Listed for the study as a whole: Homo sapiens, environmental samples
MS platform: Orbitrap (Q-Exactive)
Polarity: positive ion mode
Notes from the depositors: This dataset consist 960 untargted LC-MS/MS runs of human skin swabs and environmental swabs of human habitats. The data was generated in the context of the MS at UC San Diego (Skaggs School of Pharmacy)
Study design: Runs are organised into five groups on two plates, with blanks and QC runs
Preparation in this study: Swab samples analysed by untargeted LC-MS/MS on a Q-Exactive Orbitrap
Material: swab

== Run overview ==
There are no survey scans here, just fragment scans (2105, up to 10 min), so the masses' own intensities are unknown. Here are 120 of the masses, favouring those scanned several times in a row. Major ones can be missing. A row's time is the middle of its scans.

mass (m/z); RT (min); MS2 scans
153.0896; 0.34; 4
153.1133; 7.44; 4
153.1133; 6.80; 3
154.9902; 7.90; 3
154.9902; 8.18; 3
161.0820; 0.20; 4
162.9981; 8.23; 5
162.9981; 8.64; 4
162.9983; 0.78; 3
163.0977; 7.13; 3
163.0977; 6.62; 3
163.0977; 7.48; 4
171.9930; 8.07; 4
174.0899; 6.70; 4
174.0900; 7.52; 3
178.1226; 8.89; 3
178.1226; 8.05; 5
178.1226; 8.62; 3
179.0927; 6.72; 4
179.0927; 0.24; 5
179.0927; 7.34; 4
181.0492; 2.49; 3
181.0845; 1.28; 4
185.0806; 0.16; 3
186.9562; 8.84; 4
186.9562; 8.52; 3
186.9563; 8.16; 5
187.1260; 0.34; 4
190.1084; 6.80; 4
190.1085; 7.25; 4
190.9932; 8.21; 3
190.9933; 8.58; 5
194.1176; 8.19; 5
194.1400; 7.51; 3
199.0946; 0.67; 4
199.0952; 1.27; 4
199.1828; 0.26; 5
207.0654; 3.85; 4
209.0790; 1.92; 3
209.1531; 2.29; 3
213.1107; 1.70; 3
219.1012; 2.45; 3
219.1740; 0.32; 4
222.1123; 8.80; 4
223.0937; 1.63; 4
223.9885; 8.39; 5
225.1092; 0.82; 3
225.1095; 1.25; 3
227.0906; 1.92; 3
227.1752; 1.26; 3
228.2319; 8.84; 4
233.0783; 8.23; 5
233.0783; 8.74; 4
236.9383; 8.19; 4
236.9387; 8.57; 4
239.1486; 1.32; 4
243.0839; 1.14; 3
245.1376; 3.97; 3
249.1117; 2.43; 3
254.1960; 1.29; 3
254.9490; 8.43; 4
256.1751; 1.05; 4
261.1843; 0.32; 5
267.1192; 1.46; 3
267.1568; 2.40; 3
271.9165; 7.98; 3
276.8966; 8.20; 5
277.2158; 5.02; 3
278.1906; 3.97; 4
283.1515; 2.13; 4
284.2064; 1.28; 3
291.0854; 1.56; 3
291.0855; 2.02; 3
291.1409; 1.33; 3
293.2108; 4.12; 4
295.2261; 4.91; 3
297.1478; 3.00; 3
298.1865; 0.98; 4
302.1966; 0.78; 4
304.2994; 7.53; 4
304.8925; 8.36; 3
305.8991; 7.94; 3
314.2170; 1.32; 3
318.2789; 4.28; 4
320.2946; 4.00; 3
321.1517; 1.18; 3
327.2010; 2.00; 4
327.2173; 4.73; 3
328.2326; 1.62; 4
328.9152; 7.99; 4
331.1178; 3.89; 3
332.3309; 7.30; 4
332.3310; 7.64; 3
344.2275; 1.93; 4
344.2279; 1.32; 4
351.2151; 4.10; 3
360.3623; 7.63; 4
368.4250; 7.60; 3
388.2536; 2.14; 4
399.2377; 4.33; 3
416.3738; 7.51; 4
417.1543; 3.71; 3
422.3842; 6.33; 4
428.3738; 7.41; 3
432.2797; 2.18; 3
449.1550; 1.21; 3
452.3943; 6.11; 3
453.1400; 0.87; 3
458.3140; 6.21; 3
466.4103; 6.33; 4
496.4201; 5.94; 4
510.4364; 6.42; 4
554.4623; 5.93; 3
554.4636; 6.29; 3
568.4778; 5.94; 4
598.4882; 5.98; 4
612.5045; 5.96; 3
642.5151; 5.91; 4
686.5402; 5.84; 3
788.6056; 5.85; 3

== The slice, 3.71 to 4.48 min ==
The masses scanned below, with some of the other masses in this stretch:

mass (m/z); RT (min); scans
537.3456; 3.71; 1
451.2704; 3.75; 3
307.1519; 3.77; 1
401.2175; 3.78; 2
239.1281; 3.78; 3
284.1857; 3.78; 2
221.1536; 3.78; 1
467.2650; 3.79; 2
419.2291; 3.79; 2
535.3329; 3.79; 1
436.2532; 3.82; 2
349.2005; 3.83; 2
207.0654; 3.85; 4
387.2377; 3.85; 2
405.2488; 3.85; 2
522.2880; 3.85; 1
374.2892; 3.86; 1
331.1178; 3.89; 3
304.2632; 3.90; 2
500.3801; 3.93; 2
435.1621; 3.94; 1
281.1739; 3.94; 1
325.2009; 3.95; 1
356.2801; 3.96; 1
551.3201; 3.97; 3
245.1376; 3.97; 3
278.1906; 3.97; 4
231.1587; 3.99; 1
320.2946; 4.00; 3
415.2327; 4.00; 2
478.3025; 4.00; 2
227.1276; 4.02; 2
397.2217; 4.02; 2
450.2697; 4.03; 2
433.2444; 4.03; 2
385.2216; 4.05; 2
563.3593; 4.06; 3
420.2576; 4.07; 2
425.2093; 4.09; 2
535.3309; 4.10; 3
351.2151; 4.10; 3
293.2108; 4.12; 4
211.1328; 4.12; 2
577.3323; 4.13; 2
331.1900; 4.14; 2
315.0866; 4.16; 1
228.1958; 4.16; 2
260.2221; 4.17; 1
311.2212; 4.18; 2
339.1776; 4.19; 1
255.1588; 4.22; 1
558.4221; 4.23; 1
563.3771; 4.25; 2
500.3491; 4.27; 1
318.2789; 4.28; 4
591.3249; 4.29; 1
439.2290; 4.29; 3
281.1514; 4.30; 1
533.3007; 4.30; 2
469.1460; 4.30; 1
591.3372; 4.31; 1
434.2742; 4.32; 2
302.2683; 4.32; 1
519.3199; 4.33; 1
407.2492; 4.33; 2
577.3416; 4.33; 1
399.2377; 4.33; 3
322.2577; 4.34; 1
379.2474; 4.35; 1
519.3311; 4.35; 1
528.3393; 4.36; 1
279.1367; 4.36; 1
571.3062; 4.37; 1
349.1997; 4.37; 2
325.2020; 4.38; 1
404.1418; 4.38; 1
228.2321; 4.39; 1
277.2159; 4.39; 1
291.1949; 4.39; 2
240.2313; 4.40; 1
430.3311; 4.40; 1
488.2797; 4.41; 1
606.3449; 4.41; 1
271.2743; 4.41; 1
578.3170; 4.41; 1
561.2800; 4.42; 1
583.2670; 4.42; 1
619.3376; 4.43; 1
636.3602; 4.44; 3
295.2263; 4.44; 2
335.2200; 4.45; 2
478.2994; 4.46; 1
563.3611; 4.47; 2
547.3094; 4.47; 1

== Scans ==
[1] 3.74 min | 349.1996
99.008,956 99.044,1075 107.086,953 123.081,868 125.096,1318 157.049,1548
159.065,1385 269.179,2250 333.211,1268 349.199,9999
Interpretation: C20H29O5+; most likely C20H28O5 as [M+H]+. No structure assigned. A better scan would help confirm this. (p = 0.76)

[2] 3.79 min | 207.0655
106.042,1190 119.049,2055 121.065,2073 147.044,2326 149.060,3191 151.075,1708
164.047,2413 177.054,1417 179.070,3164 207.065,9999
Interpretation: Composition C11H11O4+; not identified further. (p = 1.00).
Possible structures (probability): 4-(hydroxymethyl)-5,7-dimethoxy-3H-2-benzofuran-1-one, COc1cc(OC)c2c(c1CO)COC2=O as [M+H-H2O]+ (7%); 5,7-dimethoxy-1-benzofuran-2-carbaldehyde, COc1cc(OC)c2oc(C=O)cc2c1 as [M+H]+ (4%); something else (89%)

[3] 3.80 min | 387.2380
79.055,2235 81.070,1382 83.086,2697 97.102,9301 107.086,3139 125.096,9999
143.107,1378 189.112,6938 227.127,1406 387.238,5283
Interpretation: Composition C20H35O7+; not identified further. (p = 1.00)

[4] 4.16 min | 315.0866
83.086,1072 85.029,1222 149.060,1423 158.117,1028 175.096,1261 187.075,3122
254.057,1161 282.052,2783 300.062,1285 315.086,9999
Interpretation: C17H15O6+; most likely C17H14O6 as [M+H]+. No structure assigned.

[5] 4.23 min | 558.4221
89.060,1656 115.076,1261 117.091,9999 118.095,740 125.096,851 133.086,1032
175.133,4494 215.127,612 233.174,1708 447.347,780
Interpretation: [M+NH4]+ of C27H56O10; best candidate, uncertain: PPG (9), CC(O)COC(C)COC(C)COC(C)COC(C)COC(C)COC(C)COC(C)COC(C)CO. (p = 0.62). Likely class: Organooxygen compounds.
Possible structures for C27H56O10 [M+NH4]+ (probability): PPG (9), CC(O)COC(C)COC(C)COC(C)COC(C)COC(C)COC(C)COC(C)COC(C)CO (62%); something else (38%)

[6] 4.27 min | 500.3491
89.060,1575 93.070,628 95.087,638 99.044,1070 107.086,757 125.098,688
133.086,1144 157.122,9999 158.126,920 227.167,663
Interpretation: Fragments with one fitting formula: 107.086 C8H11+, 99.044 C5H7O2+, 93.070 C7H9+, 89.060 C4H9O2+. Commonly read as 89.060 (polyethylene glycol unit), though other structures fit.

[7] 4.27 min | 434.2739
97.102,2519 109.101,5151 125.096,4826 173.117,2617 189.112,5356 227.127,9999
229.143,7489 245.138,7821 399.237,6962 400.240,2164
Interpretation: Precursor loses H2O + NH3 to 399.237. C21H40NO8+; most likely C21H36O8 as [M+NH4]+. No structure assigned. (p = 0.99)

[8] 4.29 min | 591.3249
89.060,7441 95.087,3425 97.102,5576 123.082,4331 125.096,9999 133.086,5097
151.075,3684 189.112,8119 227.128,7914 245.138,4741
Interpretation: Fragments with one fitting formula: 97.102 C7H13+, 89.060 C4H9O2+. Commonly read as 89.060 (polyethylene glycol unit), though other structures fit.

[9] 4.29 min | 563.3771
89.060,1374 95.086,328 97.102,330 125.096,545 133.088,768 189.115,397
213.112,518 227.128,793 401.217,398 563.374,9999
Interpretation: Appears at about the same time as scan 5, and the two masses fit one molecule, C27H56O10, as [M+NH4]+ there and [M+Na]+ here. The ion is then C27H56NaO10+.

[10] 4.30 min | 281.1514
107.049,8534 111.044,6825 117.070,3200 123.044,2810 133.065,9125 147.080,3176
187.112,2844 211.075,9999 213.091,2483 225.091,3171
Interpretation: Fragments with one fitting formula: 123.044 C7H7O2+, 117.070 C9H9+, 111.044 C6H7O2+, 107.049 C7H7O+.

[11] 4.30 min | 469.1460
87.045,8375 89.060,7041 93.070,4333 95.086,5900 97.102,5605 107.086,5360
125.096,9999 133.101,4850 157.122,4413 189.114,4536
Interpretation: Fragments with one fitting formula: 125.096 C8H13O+, 97.102 C7H13+, 95.086 C7H11+, 89.060 C4H9O2+, 87.045 C4H7O2+. Commonly read as 89.060 (polyethylene glycol unit), though other structures fit. Tentative formulas, best first: C20H25N2O11+, score 0.23. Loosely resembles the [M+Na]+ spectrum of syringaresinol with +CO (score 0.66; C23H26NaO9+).

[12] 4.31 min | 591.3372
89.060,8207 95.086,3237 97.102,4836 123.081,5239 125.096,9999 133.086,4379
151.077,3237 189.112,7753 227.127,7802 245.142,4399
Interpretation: Ion formula probably C29H51O12+. This ion alone may not settle the call. (p = 0.73)

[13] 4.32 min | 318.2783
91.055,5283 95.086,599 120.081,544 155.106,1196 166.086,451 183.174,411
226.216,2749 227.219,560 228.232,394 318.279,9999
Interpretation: C21H36NO+; most likely C21H36NO as [M]+. No structure assigned. (p = 0.86).
Possible structures for C21H36NO [M]+ (probability): CC(=O)CCCCCCCCCC[N+](C)(C)Cc1ccccc1 (in silico) (10%); something else (90%)

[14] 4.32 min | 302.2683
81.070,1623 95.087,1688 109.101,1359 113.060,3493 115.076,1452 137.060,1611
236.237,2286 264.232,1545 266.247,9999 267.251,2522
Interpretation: Precursor loses 2 H2O to 266.247. C17H36NO3+; most likely C17H35NO3 as [M+H]+. No structure assigned. (p = 0.75)

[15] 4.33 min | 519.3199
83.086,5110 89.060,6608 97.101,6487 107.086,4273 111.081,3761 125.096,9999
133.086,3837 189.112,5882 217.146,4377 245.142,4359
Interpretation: Fragments with one fitting formula: 111.081 C7H11O+, 107.086 C8H11+, 97.101 C7H13+, 89.060 C4H9O2+, 83.086 C6H11+. Commonly read as 89.060 (polyethylene glycol unit), though other structures fit. Tentative formulas, best first: C25H48N2O7P+, score 0.47.

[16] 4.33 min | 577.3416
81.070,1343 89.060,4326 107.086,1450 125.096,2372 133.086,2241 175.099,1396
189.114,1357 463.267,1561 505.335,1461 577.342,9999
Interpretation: Fragments with one fitting formula: 125.096 C8H13O+, 107.086 C8H11+, 89.060 C4H9O2+, 81.070 C6H9+. Commonly read as 89.060 (polyethylene glycol unit), though other structures fit.

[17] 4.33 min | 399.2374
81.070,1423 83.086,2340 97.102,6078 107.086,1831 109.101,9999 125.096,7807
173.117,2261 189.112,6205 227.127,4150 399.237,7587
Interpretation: Comes out with scan 7, and the two masses fit one molecule, C21H36O8, as [M+NH4]+ there and [M+H-H2O]+ here. The ion is then C21H35O7+.

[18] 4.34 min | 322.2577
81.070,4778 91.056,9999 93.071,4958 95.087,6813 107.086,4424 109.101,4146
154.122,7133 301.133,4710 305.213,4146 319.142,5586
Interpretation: Ion formula probably C16H36NO5+. A better scan would help confirm this.

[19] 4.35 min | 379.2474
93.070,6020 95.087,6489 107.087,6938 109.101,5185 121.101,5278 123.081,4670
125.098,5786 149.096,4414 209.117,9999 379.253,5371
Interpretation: Fragments with one fitting formula: 123.081 C8H11O+, 121.101 C9H13+, 109.101 C8H13+, 93.070 C7H9+.

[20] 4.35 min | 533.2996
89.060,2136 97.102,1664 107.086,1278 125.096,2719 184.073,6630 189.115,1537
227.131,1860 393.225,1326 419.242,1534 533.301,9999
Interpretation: Fragments with one fitting formula: 125.096 C8H13O+, 107.086 C8H11+, 97.102 C7H13+, 89.060 C4H9O2+. Commonly read as 89.060 (polyethylene glycol unit), though other structures fit.

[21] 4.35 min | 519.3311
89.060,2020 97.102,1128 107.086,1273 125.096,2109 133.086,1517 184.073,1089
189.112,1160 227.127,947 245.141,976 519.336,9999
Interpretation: Fragments with one fitting formula: 125.096 C8H13O+, 107.086 C8H11+, 97.102 C7H13+, 89.060 C4H9O2+. Commonly read as 89.060 (polyethylene glycol unit), though other structures fit.

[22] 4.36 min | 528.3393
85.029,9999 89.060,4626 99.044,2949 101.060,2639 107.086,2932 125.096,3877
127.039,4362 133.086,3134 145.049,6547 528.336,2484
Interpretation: Fragments with one fitting formula: 125.096 C8H13O+, 107.086 C8H11+, 99.044 C5H7O2+, 89.060 C4H9O2+, 85.029 C4H5O2+. Commonly read as 89.060 (polyethylene glycol unit), though other structures fit.

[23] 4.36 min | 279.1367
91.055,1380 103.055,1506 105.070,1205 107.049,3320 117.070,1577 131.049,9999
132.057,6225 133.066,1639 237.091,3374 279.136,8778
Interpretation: Precursor loses C3H6 to 237.091. Fragments with one fitting formula: 117.070 C9H9+, 107.049 C7H7O+, 105.070 C8H9+, 103.055 C8H7+, 91.055 C7H7+. Tentative formulas, best first: C19H19O2+, score 0.73; C11H23N2O4S+, score 0.20.

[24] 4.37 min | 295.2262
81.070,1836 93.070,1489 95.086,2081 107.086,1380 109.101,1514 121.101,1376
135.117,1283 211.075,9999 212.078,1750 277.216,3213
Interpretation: Precursor loses H2O to 277.216. C18H31O3+; most likely C18H30O3 as [M+H]+. No structure assigned. (p = 0.96)

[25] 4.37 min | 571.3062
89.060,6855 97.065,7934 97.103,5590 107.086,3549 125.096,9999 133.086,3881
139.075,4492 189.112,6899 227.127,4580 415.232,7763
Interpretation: Fragments with one fitting formula: 125.096 C8H13O+, 107.086 C8H11+, 97.065 C6H9O+, 89.060 C4H9O2+. Commonly read as 89.060 (polyethylene glycol unit), though other structures fit. Tentative formulas, best first: C24H47N2O13+, score 0.09.

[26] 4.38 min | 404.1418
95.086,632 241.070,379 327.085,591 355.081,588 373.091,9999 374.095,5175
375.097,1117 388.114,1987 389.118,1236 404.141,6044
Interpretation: C21H23O8+; most likely C21H22O8 as [M+H]+. No structure assigned. The selected precursor is its M+1 isotope peak. (p = 0.93)

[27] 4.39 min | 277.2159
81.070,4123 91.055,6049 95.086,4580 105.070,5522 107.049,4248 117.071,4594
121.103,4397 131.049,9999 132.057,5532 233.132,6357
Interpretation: Appears at about the same time as scan 24, and together they fit one molecule, C18H30O3, as [M+H]+ there and [M+H-H2O]+ here. Going by this scan only: Fragments with one fitting formula: 107.049 C7H7O+, 105.070 C8H9+, 95.086 C7H11+, 91.055 C7H7+, 81.070 C6H9+. Commonly read as 91.055 (benzyl or tropylium), though other structures fit.

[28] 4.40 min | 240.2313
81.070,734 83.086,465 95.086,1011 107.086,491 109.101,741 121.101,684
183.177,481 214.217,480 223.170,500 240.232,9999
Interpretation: Ion formula probably C15H30NO+.

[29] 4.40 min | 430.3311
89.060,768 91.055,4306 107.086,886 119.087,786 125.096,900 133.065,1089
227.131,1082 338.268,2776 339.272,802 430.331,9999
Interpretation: Fragments with one fitting formula: 125.096 C8H13O+, 107.086 C8H11+, 91.055 C7H7+, 89.060 C4H9O2+. Commonly read as 91.055 (benzyl or tropylium), 89.060 (polyethylene glycol unit), though other structures fit. Tentative formulas, best first: C27H44NO3+, score 0.66. If right, neutral C27H43NO3, [M+H]+.

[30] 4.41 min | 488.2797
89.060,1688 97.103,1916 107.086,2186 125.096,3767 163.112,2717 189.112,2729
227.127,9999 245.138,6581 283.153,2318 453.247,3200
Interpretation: Fragments with one fitting formula: 125.096 C8H13O+, 107.086 C8H11+, 89.060 C4H9O2+. Commonly read as 89.060 (polyethylene glycol unit), though other structures fit.

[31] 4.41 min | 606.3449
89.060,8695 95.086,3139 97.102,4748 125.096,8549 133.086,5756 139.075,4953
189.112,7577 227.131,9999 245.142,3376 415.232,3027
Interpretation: Ion formula probably C29H52NO12+. (p = 0.81)

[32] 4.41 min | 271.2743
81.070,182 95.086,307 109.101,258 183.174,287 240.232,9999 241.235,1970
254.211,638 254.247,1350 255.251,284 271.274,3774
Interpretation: Precursor loses NH3 to 254.247, CH5N to 240.232. Tentatively N-[3-(methylamino)propyl]dodecanamide, CCCCCCCCCCCC(=O)NCCCNC or a related isomer (C16H34N2O, [M+H]+). (p = 0.65)

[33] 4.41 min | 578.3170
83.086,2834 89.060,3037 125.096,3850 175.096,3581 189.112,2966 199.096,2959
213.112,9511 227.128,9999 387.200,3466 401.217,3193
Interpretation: Ion formula probably C27H48NO12+.

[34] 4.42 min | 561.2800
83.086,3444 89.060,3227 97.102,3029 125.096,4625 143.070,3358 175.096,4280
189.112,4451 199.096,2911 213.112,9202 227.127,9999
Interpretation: Fragments with one fitting formula: 97.102 C7H13+, 89.060 C4H9O2+, 83.086 C6H11+. Commonly read as 89.060 (polyethylene glycol unit), though other structures fit. Tentative formulas, best first: C27H46O10P+, score 0.26; C29H41N2O9+, score 0.17.

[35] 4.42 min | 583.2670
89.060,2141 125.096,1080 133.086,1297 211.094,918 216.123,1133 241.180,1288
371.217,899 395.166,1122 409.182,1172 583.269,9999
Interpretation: Fragments with one fitting formula: 89.060 C4H9O2+. Commonly read as 89.060 (polyethylene glycol unit), though other structures fit.

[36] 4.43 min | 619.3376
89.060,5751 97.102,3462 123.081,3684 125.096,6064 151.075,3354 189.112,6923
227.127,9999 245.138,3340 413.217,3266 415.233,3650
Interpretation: Fragments with one fitting formula: 125.096 C8H13O+, 123.081 C8H11O+, 97.102 C7H13+, 89.060 C4H9O2+. Commonly read as 89.060 (polyethylene glycol unit), though other structures fit.

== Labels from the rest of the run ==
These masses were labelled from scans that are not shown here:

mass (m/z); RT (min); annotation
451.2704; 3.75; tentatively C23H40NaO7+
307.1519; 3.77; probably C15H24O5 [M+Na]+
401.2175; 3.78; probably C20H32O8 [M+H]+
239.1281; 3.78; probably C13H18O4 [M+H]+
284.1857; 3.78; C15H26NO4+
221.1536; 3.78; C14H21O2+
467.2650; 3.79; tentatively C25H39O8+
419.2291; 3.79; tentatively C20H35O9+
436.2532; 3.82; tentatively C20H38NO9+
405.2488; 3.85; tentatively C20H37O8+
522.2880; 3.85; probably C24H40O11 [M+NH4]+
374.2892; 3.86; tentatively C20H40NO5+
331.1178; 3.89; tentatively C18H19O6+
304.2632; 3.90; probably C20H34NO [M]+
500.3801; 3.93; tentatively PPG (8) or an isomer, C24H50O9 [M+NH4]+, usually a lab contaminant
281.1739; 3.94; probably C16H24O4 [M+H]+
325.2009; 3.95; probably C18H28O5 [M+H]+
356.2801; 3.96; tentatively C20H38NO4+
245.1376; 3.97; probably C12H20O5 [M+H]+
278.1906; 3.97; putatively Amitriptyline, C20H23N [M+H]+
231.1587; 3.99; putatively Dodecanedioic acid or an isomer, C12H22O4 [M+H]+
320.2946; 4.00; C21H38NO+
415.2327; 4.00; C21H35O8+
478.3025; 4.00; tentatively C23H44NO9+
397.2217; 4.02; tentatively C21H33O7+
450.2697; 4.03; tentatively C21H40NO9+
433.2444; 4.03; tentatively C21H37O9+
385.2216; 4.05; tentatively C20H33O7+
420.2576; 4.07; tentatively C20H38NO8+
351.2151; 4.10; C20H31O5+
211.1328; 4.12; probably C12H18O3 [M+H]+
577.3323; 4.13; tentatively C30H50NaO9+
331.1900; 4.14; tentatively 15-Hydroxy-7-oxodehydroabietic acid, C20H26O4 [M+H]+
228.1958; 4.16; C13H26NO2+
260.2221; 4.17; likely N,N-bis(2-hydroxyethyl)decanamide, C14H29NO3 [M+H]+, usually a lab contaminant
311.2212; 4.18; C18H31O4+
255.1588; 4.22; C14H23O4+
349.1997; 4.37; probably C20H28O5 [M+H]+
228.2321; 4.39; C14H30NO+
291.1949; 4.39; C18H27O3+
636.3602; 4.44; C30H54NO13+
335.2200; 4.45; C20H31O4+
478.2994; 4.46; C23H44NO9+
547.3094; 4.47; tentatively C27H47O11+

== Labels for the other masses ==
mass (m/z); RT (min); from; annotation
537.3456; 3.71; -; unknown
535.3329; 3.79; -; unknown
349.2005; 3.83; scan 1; probably C20H28O5 [M+H]+
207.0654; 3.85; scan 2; C11H11O4+
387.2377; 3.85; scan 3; C20H35O7+
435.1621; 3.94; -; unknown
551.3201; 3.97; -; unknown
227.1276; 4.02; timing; probably [M+H-H2O]+ of the molecule that gives 245.1376 (C12H20O5)
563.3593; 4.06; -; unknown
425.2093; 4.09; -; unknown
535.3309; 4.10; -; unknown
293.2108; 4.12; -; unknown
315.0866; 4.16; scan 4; probably C17H14O6 [M+H]+
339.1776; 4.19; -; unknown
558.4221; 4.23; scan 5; tentatively PPG (9), C27H56O10 [M+NH4]+, usually a lab contaminant
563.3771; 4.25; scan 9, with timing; probably [M+Na]+ of the molecule that gives 558.4221 (tentatively PPG (9)), usually a lab contaminant
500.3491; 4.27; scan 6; unknown
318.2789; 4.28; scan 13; probably C21H36NO [M]+
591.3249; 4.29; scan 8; unknown
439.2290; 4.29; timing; probably [M+Na]+ of the molecule that gives 434.2742 (C21H36O8)
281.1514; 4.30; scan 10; unknown
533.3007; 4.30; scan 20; unknown
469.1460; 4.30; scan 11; unknown
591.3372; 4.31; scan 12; tentatively C29H51O12+
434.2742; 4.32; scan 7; probably C21H36O8 [M+NH4]+
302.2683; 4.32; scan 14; probably C17H35NO3 [M+H]+
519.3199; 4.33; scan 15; unknown
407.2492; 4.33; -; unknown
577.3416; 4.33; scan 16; unknown
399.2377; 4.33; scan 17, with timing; probably [M+H-H2O]+ of the molecule that gives 434.2742 (C21H36O8)
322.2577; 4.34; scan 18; tentatively C16H36NO5+
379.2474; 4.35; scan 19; unknown
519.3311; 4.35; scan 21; unknown
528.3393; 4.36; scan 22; unknown
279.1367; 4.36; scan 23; unknown
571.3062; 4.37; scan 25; unknown
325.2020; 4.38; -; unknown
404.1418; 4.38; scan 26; perhaps an isotope peak of C21H23O8+
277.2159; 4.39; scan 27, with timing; probably [M+H-H2O]+ of the molecule that gives 295.2263 (C18H30O3)
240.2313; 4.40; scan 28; tentatively C15H30NO+
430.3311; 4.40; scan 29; unknown
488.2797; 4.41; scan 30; unknown
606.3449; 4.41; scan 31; tentatively C29H52NO12+
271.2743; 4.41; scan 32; tentatively N-[3-(methylamino)propyl]dodecanamide or an isomer, C16H34N2O [M+H]+, usually a lab contaminant
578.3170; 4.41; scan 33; tentatively C27H48NO12+
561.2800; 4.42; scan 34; unknown
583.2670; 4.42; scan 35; unknown
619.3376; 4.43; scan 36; unknown
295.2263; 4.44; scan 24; probably C18H30O3 [M+H]+
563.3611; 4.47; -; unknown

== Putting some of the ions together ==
- At 3.97 min, 2 masses probably come from one molecule, C12H20O5: 245.1376 [M+H]+ and 227.1276 [M+H-H2O]+.
- At 4.23 min, 2 masses probably come from one molecule, tentatively PPG (9) (C27H56O10), usually a lab contaminant: 558.4221 [M+NH4]+ and 563.3771 [M+Na]+.
- At 4.32 min, 3 masses probably come from one molecule, C21H36O8: 434.2742 [M+NH4]+, 439.2290 [M+Na]+ and 399.2377 [M+H-H2O]+.
- At 4.44 min, 2 masses probably come from one molecule, C18H30O3: 295.2263 [M+H]+ and 277.2159 [M+H-H2O]+.